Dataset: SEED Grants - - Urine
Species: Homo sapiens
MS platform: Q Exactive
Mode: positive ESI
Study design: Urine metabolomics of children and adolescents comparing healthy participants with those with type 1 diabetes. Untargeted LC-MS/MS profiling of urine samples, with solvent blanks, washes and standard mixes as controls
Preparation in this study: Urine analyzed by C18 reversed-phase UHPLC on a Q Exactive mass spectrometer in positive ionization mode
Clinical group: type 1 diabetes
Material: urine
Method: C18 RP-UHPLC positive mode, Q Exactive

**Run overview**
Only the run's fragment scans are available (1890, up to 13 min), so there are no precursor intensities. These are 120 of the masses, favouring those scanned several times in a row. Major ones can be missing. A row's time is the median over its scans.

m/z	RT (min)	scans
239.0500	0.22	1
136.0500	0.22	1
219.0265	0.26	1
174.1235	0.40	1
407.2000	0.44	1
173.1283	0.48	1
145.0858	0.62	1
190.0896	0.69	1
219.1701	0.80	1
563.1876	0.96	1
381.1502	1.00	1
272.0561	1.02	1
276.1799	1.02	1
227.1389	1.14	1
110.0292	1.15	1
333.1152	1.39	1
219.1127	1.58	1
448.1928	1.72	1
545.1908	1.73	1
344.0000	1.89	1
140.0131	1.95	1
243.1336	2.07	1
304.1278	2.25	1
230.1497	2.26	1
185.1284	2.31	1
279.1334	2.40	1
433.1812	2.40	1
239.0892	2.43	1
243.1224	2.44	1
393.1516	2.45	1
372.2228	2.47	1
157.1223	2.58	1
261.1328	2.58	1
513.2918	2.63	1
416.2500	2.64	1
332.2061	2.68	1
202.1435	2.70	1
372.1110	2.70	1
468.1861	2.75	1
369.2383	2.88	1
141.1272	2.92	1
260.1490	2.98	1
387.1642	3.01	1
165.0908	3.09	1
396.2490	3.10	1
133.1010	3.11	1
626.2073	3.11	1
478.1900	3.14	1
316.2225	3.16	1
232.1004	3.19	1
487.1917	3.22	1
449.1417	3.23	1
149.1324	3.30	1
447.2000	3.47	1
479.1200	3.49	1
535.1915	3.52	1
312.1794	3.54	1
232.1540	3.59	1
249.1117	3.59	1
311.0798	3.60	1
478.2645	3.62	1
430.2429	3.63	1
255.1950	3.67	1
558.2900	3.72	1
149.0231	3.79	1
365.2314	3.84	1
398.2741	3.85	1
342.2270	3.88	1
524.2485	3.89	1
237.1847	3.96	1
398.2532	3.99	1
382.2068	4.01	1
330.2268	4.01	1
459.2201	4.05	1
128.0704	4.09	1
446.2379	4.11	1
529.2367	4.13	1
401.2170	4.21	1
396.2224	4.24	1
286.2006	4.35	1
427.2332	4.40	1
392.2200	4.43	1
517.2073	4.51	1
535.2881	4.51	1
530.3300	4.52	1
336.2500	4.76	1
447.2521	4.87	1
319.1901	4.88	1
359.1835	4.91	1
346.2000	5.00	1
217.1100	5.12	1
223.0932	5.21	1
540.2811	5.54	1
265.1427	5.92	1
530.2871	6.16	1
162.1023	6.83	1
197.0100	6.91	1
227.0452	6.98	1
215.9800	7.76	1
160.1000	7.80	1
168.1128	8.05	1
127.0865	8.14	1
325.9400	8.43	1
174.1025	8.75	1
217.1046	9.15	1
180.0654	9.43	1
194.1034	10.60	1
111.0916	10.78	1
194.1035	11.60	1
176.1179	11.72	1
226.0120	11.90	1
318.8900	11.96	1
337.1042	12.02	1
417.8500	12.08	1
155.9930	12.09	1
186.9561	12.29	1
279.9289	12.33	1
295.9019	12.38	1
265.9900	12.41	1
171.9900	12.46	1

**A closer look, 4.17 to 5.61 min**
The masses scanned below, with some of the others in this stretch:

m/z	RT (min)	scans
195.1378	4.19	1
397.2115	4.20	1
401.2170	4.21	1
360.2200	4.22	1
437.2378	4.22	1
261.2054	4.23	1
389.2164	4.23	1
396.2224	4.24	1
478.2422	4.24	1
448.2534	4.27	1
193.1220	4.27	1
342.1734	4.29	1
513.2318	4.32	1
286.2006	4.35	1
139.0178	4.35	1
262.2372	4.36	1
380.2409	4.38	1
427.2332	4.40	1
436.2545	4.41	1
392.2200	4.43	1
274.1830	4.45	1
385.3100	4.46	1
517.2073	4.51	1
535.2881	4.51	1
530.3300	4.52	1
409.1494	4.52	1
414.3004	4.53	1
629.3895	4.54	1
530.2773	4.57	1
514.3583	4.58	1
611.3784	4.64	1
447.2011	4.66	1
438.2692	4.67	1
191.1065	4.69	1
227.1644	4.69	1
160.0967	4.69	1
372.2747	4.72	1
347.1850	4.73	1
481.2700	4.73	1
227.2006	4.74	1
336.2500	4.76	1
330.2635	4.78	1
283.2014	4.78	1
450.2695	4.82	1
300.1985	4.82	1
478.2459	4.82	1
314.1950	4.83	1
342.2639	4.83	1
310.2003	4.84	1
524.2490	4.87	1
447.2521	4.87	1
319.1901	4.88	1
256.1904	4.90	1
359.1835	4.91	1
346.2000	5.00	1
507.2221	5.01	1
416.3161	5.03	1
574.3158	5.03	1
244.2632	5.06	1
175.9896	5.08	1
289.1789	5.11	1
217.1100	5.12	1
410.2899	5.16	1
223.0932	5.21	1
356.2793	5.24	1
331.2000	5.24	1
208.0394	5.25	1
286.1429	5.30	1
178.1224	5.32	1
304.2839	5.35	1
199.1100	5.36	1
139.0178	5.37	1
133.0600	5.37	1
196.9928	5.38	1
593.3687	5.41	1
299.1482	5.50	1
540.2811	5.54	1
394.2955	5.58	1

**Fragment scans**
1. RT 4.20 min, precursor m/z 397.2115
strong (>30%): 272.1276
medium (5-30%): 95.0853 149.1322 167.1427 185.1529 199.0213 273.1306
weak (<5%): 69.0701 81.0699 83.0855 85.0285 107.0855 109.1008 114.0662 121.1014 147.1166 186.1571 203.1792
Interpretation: Ranked ion formulas (unconfirmed): C23H29N2O4+, score 0.58. The first would be C23H28N2O4 as [M+H]+. Assuming C23H29N2O4+: assigned product ions: 272.1276 C16H18NO3+, 203.1792 C15H23+, 185.1529 C11H21O2+, 167.1427 C11H19O+, 149.1322 C11H17+, 109.1008 C8H13+, 107.0855 C8H11+, 95.0853 C7H11+, 83.0855 C6H11+.

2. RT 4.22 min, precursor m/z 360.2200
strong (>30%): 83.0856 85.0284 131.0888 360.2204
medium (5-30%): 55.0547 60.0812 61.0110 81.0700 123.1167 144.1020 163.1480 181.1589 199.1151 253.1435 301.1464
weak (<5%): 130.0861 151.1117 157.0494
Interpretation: Level 4: C18H33NO4S | [M+H]+.
Assigned peaks:
  360.2204: precursor
  301.1464: C15H25O4S+ (loss of C3H9N)
  253.1435: C14H21O4+
  199.1151: C11H19OS+
  181.1589: C12H21O+
  163.1480: C12H19+
  157.0494: C7H9O4+
  151.1117: C10H15O+
  144.1020: C7H14NO2+
  131.0888: C7H15S+
  130.0861: C6H12NO2+
  123.1167: C9H15+
  85.0284: C4H5O2+
  83.0856: C6H11+
  81.0700: C6H9+
  61.0110: C2H5S+
  60.0812: C3H10N+
  55.0547: C4H7+

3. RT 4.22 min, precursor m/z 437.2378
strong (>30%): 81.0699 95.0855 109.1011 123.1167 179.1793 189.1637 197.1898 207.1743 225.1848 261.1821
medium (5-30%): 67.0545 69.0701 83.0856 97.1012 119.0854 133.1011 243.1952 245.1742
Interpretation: Ion C20H37O10+, likely [M+H]+ of C20H36O10; structure open. Class: Fatty Acyls.
Assigned peaks:
  245.1742: C13H25O4+
  243.1952: C14H27O3+
  225.1848: C14H25O2+
  207.1743: C14H23O+
  197.1898: C13H25O+
  189.1637: C14H21+
  179.1793: C13H23+
  133.1011: C10H13+
  123.1167: C9H15+
  119.0854: C9H11+
  109.1011: C8H13+
  97.1012: C7H13+
  95.0855: C7H11+
  83.0856: C6H11+
  81.0699: C6H9+
  69.0701: C5H9+
  67.0545: C5H7+

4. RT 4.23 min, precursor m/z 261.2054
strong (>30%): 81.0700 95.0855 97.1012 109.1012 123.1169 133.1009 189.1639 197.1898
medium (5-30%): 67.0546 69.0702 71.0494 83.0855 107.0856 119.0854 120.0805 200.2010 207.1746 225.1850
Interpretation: Formula only (level 4): ion C14H29O4+; adduct uncertain.
Assigned peaks:
  225.1850: C14H25O2+ (loss of 2 H2O)
  207.1746: C14H23O+ (loss of 3 H2O)
  197.1898: C13H25O+ (loss of CH2O2 + H2O)
  189.1639: C14H21+
  133.1009: C10H13+
  123.1169: C9H15+
  119.0854: C9H11+
  109.1012: C8H13+
  107.0856: C8H11+
  97.1012: C7H13+
  95.0855: C7H11+
  83.0855: C6H11+
  81.0700: C6H9+
  71.0494: C4H7O+
  69.0702: C5H9+
  67.0546: C5H7+

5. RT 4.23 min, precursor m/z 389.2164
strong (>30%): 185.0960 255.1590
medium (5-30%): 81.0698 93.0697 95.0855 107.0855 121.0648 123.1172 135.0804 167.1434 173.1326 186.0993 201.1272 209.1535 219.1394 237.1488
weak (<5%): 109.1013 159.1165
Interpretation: Ion C19H33O8+, likely [M+H]+ of C19H32O8; structure open.
Assigned peaks:
  255.1590: C14H23O4+
  237.1488: C14H21O3+
  209.1535: C13H21O2+
  201.1272: C14H17O+
  185.0960: C13H13O+
  173.1326: C13H17+
  167.1434: C11H19O+
  159.1165: C12H15+
  135.0804: C9H11O+
  123.1172: C9H15+
  121.0648: C8H9O+
  107.0855: C8H11+
  95.0855: C7H11+
  93.0697: C7H9+
  81.0698: C6H9+

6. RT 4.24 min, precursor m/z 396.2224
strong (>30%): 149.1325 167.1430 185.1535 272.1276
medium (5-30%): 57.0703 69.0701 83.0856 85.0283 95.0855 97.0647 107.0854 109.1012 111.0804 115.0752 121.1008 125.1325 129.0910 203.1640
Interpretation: Ion C17H34NO9+, likely [M+NH4]+ of C17H30O9; structure open.
Assigned peaks:
  203.1640: C11H23O3+
  185.1535: C11H21O2+
  167.1430: C11H19O+
  149.1325: C11H17+
  129.0910: C7H13O2+
  125.1325: C9H17+
  121.1008: C9H13+
  115.0752: C6H11O2+
  111.0804: C7H11O+
  109.1012: C8H13+
  107.0854: C8H11+
  97.0647: C6H9O+
  95.0855: C7H11+
  85.0283: C4H5O2+
  83.0856: C6H11+
  69.0701: C5H9+
  57.0703: C4H9+

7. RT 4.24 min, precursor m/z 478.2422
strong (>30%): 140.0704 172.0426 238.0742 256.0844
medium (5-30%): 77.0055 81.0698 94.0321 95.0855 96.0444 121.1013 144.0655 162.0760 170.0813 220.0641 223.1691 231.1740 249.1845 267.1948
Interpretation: Low-mass fragments fit 170.0813 C8H12NO3+, 144.0655 C6H10NO3+, 121.1013 C9H13+, 96.0444 C5H6NO+, 95.0855 C7H11+, 81.0698 C6H9+.

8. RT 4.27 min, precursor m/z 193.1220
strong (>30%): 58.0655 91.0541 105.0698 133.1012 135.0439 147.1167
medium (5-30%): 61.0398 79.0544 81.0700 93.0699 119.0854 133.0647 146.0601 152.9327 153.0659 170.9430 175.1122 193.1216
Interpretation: Ion C12H17O2+, likely [M+H]+ of C12H16O2; structure open.
Chance of each structure for C12H16O2 [M+H]+:
  Senkyunolide A, CCCCC1OC(=O)C2=C1CCC=C2 0.11
  not listed 0.89
Assigned peaks:
  193.1216: precursor
  175.1122: C12H15O+ (loss of H2O)
  147.1167: C11H15+ (loss of CH2O2)
  135.0439: C8H7O2+ (loss of C4H10)
  133.1012: C10H13+ (loss of C2H4O2)
  133.0647: C9H9O+ (loss of C3H8O)
  119.0854: C9H11+ (loss of C3H6O2)
  105.0698: C8H9+ (loss of C4H8O2)
  93.0699: C7H9+
  91.0541: C7H7+
  81.0700: C6H9+
  79.0544: C6H7+

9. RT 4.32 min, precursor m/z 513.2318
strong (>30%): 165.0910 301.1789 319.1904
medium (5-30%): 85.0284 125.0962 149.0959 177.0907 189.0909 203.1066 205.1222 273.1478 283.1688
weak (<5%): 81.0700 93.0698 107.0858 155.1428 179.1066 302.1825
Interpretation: Ion C25H37O11+, likely [M+H]+ of C25H36O11; structure open.
Assigned peaks:
  319.1904: C19H27O4+
  301.1789: C19H25O3+
  283.1688: C19H23O2+
  273.1478: C17H21O3+
  205.1222: C13H17O2+
  203.1066: C13H15O2+
  189.0909: C12H13O2+
  177.0907: C11H13O2+
  165.0910: C10H13O2+
  149.0959: C10H13O+
  125.0962: C8H13O+
  85.0284: C4H5O2+

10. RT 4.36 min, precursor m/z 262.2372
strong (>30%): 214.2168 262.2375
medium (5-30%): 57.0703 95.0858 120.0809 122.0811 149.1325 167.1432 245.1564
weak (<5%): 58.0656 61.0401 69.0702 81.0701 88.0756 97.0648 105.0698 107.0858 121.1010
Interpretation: Composition C14H32NO3+; not identified further. A better scan would help confirm this.
Chance of each structure for C14H32NO3 [M]+:
  CCCCCCCCCC[N+](O)(CCO)CCO (in silico) 0.12
  not listed 0.88
Assigned peaks:
  262.2375: precursor
  214.2168: C13H28NO+ (loss of CH4O2)
  167.1432: C11H19O+
  149.1325: C11H17+
  122.0811: C4H12NO3+
  121.1010: C9H13+
  107.0858: C8H11+
  105.0698: C8H9+
  97.0648: C6H9O+
  95.0858: C7H11+
  88.0756: C4H10NO+
  81.0701: C6H9+
  69.0702: C5H9+
  58.0656: C3H8N+
  57.0703: C4H9+

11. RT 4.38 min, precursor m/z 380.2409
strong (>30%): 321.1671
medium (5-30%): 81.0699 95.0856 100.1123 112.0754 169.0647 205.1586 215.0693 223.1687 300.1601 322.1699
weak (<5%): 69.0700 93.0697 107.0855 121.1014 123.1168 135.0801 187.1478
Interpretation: Tentative composition C19H35NNaO5+.
Assigned peaks:
  321.1671: C16H26NaO5+ (loss of C3H9N)
  223.1687: C14H23O2+
  205.1586: C14H21O+
  169.0647: C12H9O+
  135.0801: C9H11O+
  123.1168: C9H15+
  121.1014: C9H13+
  112.0754: C6H10NO+
  100.1123: C6H14N+
  95.0856: C7H11+
  93.0697: C7H9+
  81.0699: C6H9+
  69.0700: C5H9+

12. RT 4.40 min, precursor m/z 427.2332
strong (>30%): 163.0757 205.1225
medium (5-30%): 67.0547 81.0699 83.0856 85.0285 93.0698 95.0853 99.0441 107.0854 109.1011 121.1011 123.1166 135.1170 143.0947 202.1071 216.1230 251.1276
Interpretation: Low-mass fragments fit 135.1170 C10H15+, 123.1166 C9H15+, 121.1011 C9H13+, 109.1011 C8H13+, 107.0854 C8H11+, 99.0441 C5H7O2+, 95.0853 C7H11+, 93.0698 C7H9+, 85.0285 C4H5O2+, 83.0856 C6H11+, 81.0699 C6H9+, 67.0547 C5H7+. Ranked ion formulas (unconfirmed): C23H31N4O4+, score 0.41.

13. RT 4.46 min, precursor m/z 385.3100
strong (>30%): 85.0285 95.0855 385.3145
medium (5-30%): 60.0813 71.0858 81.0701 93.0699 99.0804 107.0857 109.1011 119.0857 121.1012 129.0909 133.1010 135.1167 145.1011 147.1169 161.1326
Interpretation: Low-mass fragments fit 161.1326 C12H17+, 147.1169 C11H15+, 145.1011 C11H13+, 135.1167 C10H15+, 133.1010 C10H13+, 129.0909 C7H13O2+, 121.1012 C9H13+, 119.0857 C9H11+, 109.1011 C8H13+, 107.0857 C8H11+, 99.0804 C6H11O+, 95.0855 C7H11+, 93.0699 C7H9+, 85.0285 C4H5O2+, 81.0701 C6H9+, 71.0858 C5H11+, 60.0813 C3H10N+. Often a marker: 85.0285 (the acylcarnitine marker); isomers are possible.

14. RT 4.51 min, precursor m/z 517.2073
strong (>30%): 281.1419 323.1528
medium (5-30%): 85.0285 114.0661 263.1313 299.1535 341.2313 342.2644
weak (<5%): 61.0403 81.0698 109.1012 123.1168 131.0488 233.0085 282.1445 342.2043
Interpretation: Tentative composition C27H33O10+. Another ion of the same compound would help confirm this. Much of the strong signal is not assigned to this ion.

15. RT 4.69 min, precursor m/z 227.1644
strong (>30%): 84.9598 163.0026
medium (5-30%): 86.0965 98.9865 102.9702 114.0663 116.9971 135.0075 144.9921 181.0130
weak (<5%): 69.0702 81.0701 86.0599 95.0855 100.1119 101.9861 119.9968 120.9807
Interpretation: Unknown.

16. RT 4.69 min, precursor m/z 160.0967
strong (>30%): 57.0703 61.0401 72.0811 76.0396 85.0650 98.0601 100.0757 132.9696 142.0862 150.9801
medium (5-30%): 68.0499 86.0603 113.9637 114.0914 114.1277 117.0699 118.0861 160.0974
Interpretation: Ion C7H14NO3+, likely [M+H]+ of C7H13NO3; structure open.
Chance of each structure for C7H13NO3 [M+H]+:
  Gly-C5:0, CCCCC(=O)NCC(=O)O 0.08
  Isovalerylglycine, CC(C)CC(=O)NCC(=O)O 0.04
  2-methylbutyrylglycine, CCC(C)C(=O)NCC(=O)O 0.03
  not listed 0.85
Assigned peaks:
  160.0974: precursor
  142.0862: C7H12NO2+ (loss of H2O)
  118.0861: C5H12NO2+ (loss of C2H2O)
  114.0914: C6H12NO+ (loss of CH2O2)
  100.0757: C5H10NO+ (loss of C2H4O2)
  98.0601: C5H8NO+ (loss of C2H6O2)
  86.0603: C4H8NO+ (loss of C3H6O2)
  85.0650: C5H9O+ (loss of C2H5NO2)
  76.0396: C2H6NO2+ (loss of C5H8O)
  72.0811: C4H10N+ (loss of C3H4O3)
  68.0499: C4H6N+ (loss of C3H8O3)
  57.0703: C4H9+

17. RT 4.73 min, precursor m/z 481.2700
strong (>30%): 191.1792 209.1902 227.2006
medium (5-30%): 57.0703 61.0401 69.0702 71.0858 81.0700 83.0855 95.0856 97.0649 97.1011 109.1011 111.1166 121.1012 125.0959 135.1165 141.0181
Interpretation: Low-mass fragments fit 135.1165 C10H15+, 121.1012 C9H13+, 111.1166 C8H15+, 109.1011 C8H13+, 97.1011 C7H13+, 97.0649 C6H9O+, 95.0856 C7H11+, 83.0855 C6H11+, 81.0700 C6H9+, 71.0858 C5H11+, 69.0702 C5H9+, 57.0703 C4H9+. Ranked ion formulas (unconfirmed): C28H37N2O5+, score 0.21.

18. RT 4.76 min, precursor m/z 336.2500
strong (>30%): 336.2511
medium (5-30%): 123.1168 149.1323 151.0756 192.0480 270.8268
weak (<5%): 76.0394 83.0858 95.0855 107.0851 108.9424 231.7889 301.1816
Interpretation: Tentative composition C18H35NNaO3+. Another ion of the same compound would help confirm this.
Assigned peaks:
  336.2511: precursor
  151.0756: C9H11O2+
  149.1323: C11H17+
  123.1168: C9H15+
  107.0851: C8H11+
  95.0855: C7H11+
  83.0858: C6H11+
  76.0394: C2H6NO2+

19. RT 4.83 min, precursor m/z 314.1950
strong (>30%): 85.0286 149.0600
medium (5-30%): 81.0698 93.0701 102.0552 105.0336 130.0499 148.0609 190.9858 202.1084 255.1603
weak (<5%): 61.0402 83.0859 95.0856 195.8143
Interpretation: Tentative composition C16H28NO5+.
Assigned peaks:
  149.0600: C9H9O2+
  148.0609: C5H10NO4+
  130.0499: C5H8NO3+
  105.0336: C7H5O+
  102.0552: C4H8NO2+
  95.0856: C7H11+
  93.0701: C7H9+
  85.0286: C4H5O2+
  83.0859: C6H11+
  81.0698: C6H9+

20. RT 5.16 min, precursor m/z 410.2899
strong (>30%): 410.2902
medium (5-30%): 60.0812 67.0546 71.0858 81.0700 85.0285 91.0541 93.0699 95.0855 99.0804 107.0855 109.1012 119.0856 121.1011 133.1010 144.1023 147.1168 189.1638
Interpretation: Composition C23H40NO5+; not identified further.
Assigned peaks:
  410.2902: precursor
  189.1638: C14H21+
  147.1168: C11H15+
  144.1023: C7H14NO2+
  133.1010: C10H13+
  121.1011: C9H13+
  119.0856: C9H11+
  109.1012: C8H13+
  107.0855: C8H11+
  99.0804: C6H11O+
  95.0855: C7H11+
  93.0699: C7H9+
  91.0541: C7H7+
  85.0285: C4H5O2+
  81.0700: C6H9+
  71.0858: C5H11+
  67.0546: C5H7+
  60.0812: C3H10N+

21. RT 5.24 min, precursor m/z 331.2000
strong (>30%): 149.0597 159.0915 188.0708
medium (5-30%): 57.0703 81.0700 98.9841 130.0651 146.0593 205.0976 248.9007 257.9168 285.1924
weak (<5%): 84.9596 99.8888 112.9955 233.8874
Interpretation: Level 3: C19H26N2O3 | [M+H]+ | Trp-C8:0 or isomer | CCCCCCCC(=O)NC(Cc1c[nH]c2ccccc12)C(=O)O.
Assigned peaks:
  205.0976: C11H13N2O2+
  188.0708: C11H10NO2+
  159.0915: C10H11N2+
  146.0593: C9H8NO+
  130.0651: C9H8N+

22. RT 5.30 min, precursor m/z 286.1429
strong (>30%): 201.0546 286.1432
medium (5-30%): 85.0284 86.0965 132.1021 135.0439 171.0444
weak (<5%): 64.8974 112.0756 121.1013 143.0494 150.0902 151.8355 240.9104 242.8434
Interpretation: Composition C17H20NO3+; not identified further. Class: Benzodioxoles. Possibly formed in the source.
Assigned peaks:
  286.1432: precursor
  201.0546: C12H9O3+ (loss of C5H11N)
  171.0444: C11H7O2+
  143.0494: C10H7O+
  135.0439: C8H7O2+
  132.1021: C6H14NO2+
  112.0756: C6H10NO+
  86.0965: C5H12N+
  85.0284: C4H5O2+

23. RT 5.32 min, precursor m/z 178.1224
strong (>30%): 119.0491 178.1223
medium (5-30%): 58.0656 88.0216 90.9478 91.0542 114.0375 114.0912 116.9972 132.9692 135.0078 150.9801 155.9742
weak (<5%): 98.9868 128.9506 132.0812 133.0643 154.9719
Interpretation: Ion C11H16NO+, likely [M+H]+ of C11H15NO; structure open.
Assigned peaks:
  178.1223: precursor
  133.0643: C9H9O+ (loss of C2H7N)
  132.0812: C9H10N+ (loss of C2H6O)
  119.0491: C8H7O+ (loss of C3H9N)
  114.0912: C6H12NO+ (loss of C5H4)
  91.0542: C7H7+ (loss of C4H9NO)
  58.0656: C3H8N+

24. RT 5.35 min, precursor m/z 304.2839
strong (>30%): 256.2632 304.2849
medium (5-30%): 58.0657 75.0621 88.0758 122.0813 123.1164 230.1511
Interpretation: Tentatively N,N-bis(2-hydroxyethyl)tridecan-1-amine oxide, CCCCCCCCCCCCC[N+]([O-])(CCO)CCO or a related isomer (C17H37NO3, [M+H]+).
Assigned peaks:
  304.2849: precursor
  256.2632: C16H34NO+ (loss of CH4O2)
  123.1164: C9H15+
  122.0813: C4H12NO3+
  88.0758: C4H10NO+
  58.0657: C3H8N+

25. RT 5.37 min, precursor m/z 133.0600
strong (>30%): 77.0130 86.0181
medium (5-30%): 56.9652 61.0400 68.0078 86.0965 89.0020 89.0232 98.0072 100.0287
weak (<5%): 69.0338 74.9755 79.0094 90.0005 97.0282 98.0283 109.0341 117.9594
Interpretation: Low-mass fragments fit 89.0232 C3H5O3+.

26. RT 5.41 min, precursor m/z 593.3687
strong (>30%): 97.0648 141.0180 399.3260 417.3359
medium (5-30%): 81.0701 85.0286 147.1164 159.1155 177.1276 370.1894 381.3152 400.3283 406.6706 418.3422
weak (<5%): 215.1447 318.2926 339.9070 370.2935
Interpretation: Ion C33H53O9+, likely [M+H]+ of C33H52O9; structure open.
Assigned peaks:
  417.3359: C27H45O3+
  399.3260: C27H43O2+
  381.3152: C27H41O+
  177.1276: C12H17O+
  147.1164: C11H15+
  141.0180: C6H5O4+
  97.0648: C6H9O+
  85.0286: C4H5O2+
  81.0701: C6H9+

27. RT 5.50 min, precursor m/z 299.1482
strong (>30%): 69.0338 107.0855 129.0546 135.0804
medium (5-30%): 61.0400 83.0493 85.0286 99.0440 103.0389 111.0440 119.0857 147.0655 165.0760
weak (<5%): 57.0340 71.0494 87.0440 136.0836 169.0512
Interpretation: Ion C15H23O6+, likely [M+H]+ of C15H22O6; structure open.
Chance of each structure for C15H22O6 [M+H]+:
  Cc1ccc(C2OCC(O)C(C(O)C(O)CO)O2)cc1C 0.14
  Cc1ccc(C2OC(CO)C(O)C(C(O)CO)O2)cc1C 0.11
  Cc1ccc(C2OCC(O)C(C(O)C(O)CO)O2)c(C)c1 0.05
  not listed 0.70
Assigned peaks:
  165.0760: C6H13O5+
  147.0655: C6H11O4+
  135.0804: C9H11O+
  129.0546: C6H9O3+
  119.0857: C9H11+
  111.0440: C6H7O2+
  107.0855: C8H11+
  103.0389: C4H7O3+
  99.0440: C5H7O2+
  87.0440: C4H7O2+
  85.0286: C4H5O2+
  83.0493: C5H7O+
  69.0338: C4H5O+
  57.0340: C3H5O+

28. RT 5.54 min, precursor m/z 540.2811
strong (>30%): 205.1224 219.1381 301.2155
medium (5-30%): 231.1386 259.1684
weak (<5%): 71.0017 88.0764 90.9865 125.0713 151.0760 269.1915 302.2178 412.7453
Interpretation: Ion C27H42NO10+, likely [M+NH4]+ of C27H38O10; structure open. Class: Prenol lipids.
Assigned peaks:
  301.2155: C20H29O2+
  259.1684: C17H23O2+
  231.1386: C15H19O2+
  219.1381: C14H19O2+
  205.1224: C13H17O2+

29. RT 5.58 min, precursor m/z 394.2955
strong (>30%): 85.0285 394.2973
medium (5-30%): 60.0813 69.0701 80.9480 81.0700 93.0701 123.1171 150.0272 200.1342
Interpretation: Composition C23H40NO4+; not identified further.
Assigned peaks:
  394.2973: precursor
  123.1171: C9H15+
  93.0701: C7H9+
  85.0285: C4H5O2+
  81.0700: C6H9+
  69.0701: C5H9+
  60.0813: C3H10N+

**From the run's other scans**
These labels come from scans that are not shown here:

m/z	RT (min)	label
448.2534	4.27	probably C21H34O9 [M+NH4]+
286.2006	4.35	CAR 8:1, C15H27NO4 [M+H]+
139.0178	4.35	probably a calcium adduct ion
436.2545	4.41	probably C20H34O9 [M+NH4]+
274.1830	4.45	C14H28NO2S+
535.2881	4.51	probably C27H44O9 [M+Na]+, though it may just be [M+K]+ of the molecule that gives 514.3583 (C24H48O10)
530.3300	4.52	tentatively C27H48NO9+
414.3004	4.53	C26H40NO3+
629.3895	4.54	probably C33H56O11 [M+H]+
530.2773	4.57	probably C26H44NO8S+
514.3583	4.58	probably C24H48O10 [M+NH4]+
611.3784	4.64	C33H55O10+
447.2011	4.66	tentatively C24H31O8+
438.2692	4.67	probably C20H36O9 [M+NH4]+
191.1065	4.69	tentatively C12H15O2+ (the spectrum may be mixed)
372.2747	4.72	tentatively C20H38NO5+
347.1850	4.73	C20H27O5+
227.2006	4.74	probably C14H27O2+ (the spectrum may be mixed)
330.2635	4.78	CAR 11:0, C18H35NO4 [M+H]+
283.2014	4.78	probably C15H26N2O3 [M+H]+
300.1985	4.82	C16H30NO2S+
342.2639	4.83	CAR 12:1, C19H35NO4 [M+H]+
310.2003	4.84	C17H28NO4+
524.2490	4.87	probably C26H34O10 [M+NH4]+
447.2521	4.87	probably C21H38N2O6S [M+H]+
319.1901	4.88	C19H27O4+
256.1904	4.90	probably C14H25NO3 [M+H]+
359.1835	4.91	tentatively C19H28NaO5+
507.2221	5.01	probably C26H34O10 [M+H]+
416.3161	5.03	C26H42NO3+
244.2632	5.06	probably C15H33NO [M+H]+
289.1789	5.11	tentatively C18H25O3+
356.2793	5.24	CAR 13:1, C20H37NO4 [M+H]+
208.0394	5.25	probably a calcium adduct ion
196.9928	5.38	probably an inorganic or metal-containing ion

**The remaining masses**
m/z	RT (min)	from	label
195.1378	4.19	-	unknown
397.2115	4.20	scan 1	unknown
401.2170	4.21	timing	probably [M+H-2H2O]+ of the molecule that gives 437.2378 (C20H36O10)
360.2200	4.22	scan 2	probably C18H33NO4S [M+H]+
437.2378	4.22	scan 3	probably C20H36O10 [M+H]+
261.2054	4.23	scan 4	C14H29O4+
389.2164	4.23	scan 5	probably C19H32O8 [M+H]+
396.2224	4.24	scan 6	probably C17H30O9 [M+NH4]+
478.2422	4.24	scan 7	unknown
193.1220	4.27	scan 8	probably C12H16O2 [M+H]+
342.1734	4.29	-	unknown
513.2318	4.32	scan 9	probably C25H36O11 [M+H]+
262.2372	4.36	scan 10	probably C14H32NO3+
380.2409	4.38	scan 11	tentatively C19H35NNaO5+
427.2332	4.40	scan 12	unknown
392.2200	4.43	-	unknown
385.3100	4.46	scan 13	unknown
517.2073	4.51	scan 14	tentatively C27H33O10+ (the spectrum may be mixed)
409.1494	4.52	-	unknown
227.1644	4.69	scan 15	unknown
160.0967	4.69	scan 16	probably C7H13NO3 [M+H]+
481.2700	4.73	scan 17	unknown
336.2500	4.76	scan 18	tentatively C18H35NNaO3+
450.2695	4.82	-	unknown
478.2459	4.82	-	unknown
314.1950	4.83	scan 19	tentatively C16H28NO5+
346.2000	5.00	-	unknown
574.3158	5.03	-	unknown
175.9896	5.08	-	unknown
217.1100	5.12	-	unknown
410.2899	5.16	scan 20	C23H40NO5+
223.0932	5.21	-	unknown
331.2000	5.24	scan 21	tentatively Trp-C8:0 or an isomer, C19H26N2O3 [M+H]+
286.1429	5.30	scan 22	C17H20NO3+
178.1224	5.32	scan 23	probably C11H15NO [M+H]+
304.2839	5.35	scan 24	tentatively N,N-bis(2-hydroxyethyl)tridecan-1-amine oxide or an isomer, C17H37NO3 [M+H]+, usually a lab contaminant
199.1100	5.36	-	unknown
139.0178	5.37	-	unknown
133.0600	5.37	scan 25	unknown
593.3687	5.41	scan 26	probably C33H52O9 [M+H]+
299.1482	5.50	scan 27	probably C15H22O6 [M+H]+
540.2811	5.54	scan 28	probably C27H38O10 [M+NH4]+
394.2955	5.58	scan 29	C23H40NO4+

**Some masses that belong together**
- At 4.22 min, 2 masses probably come from one molecule, C20H36O10: 437.2378 [M+H]+ and 401.2170 [M+H-2H2O]+.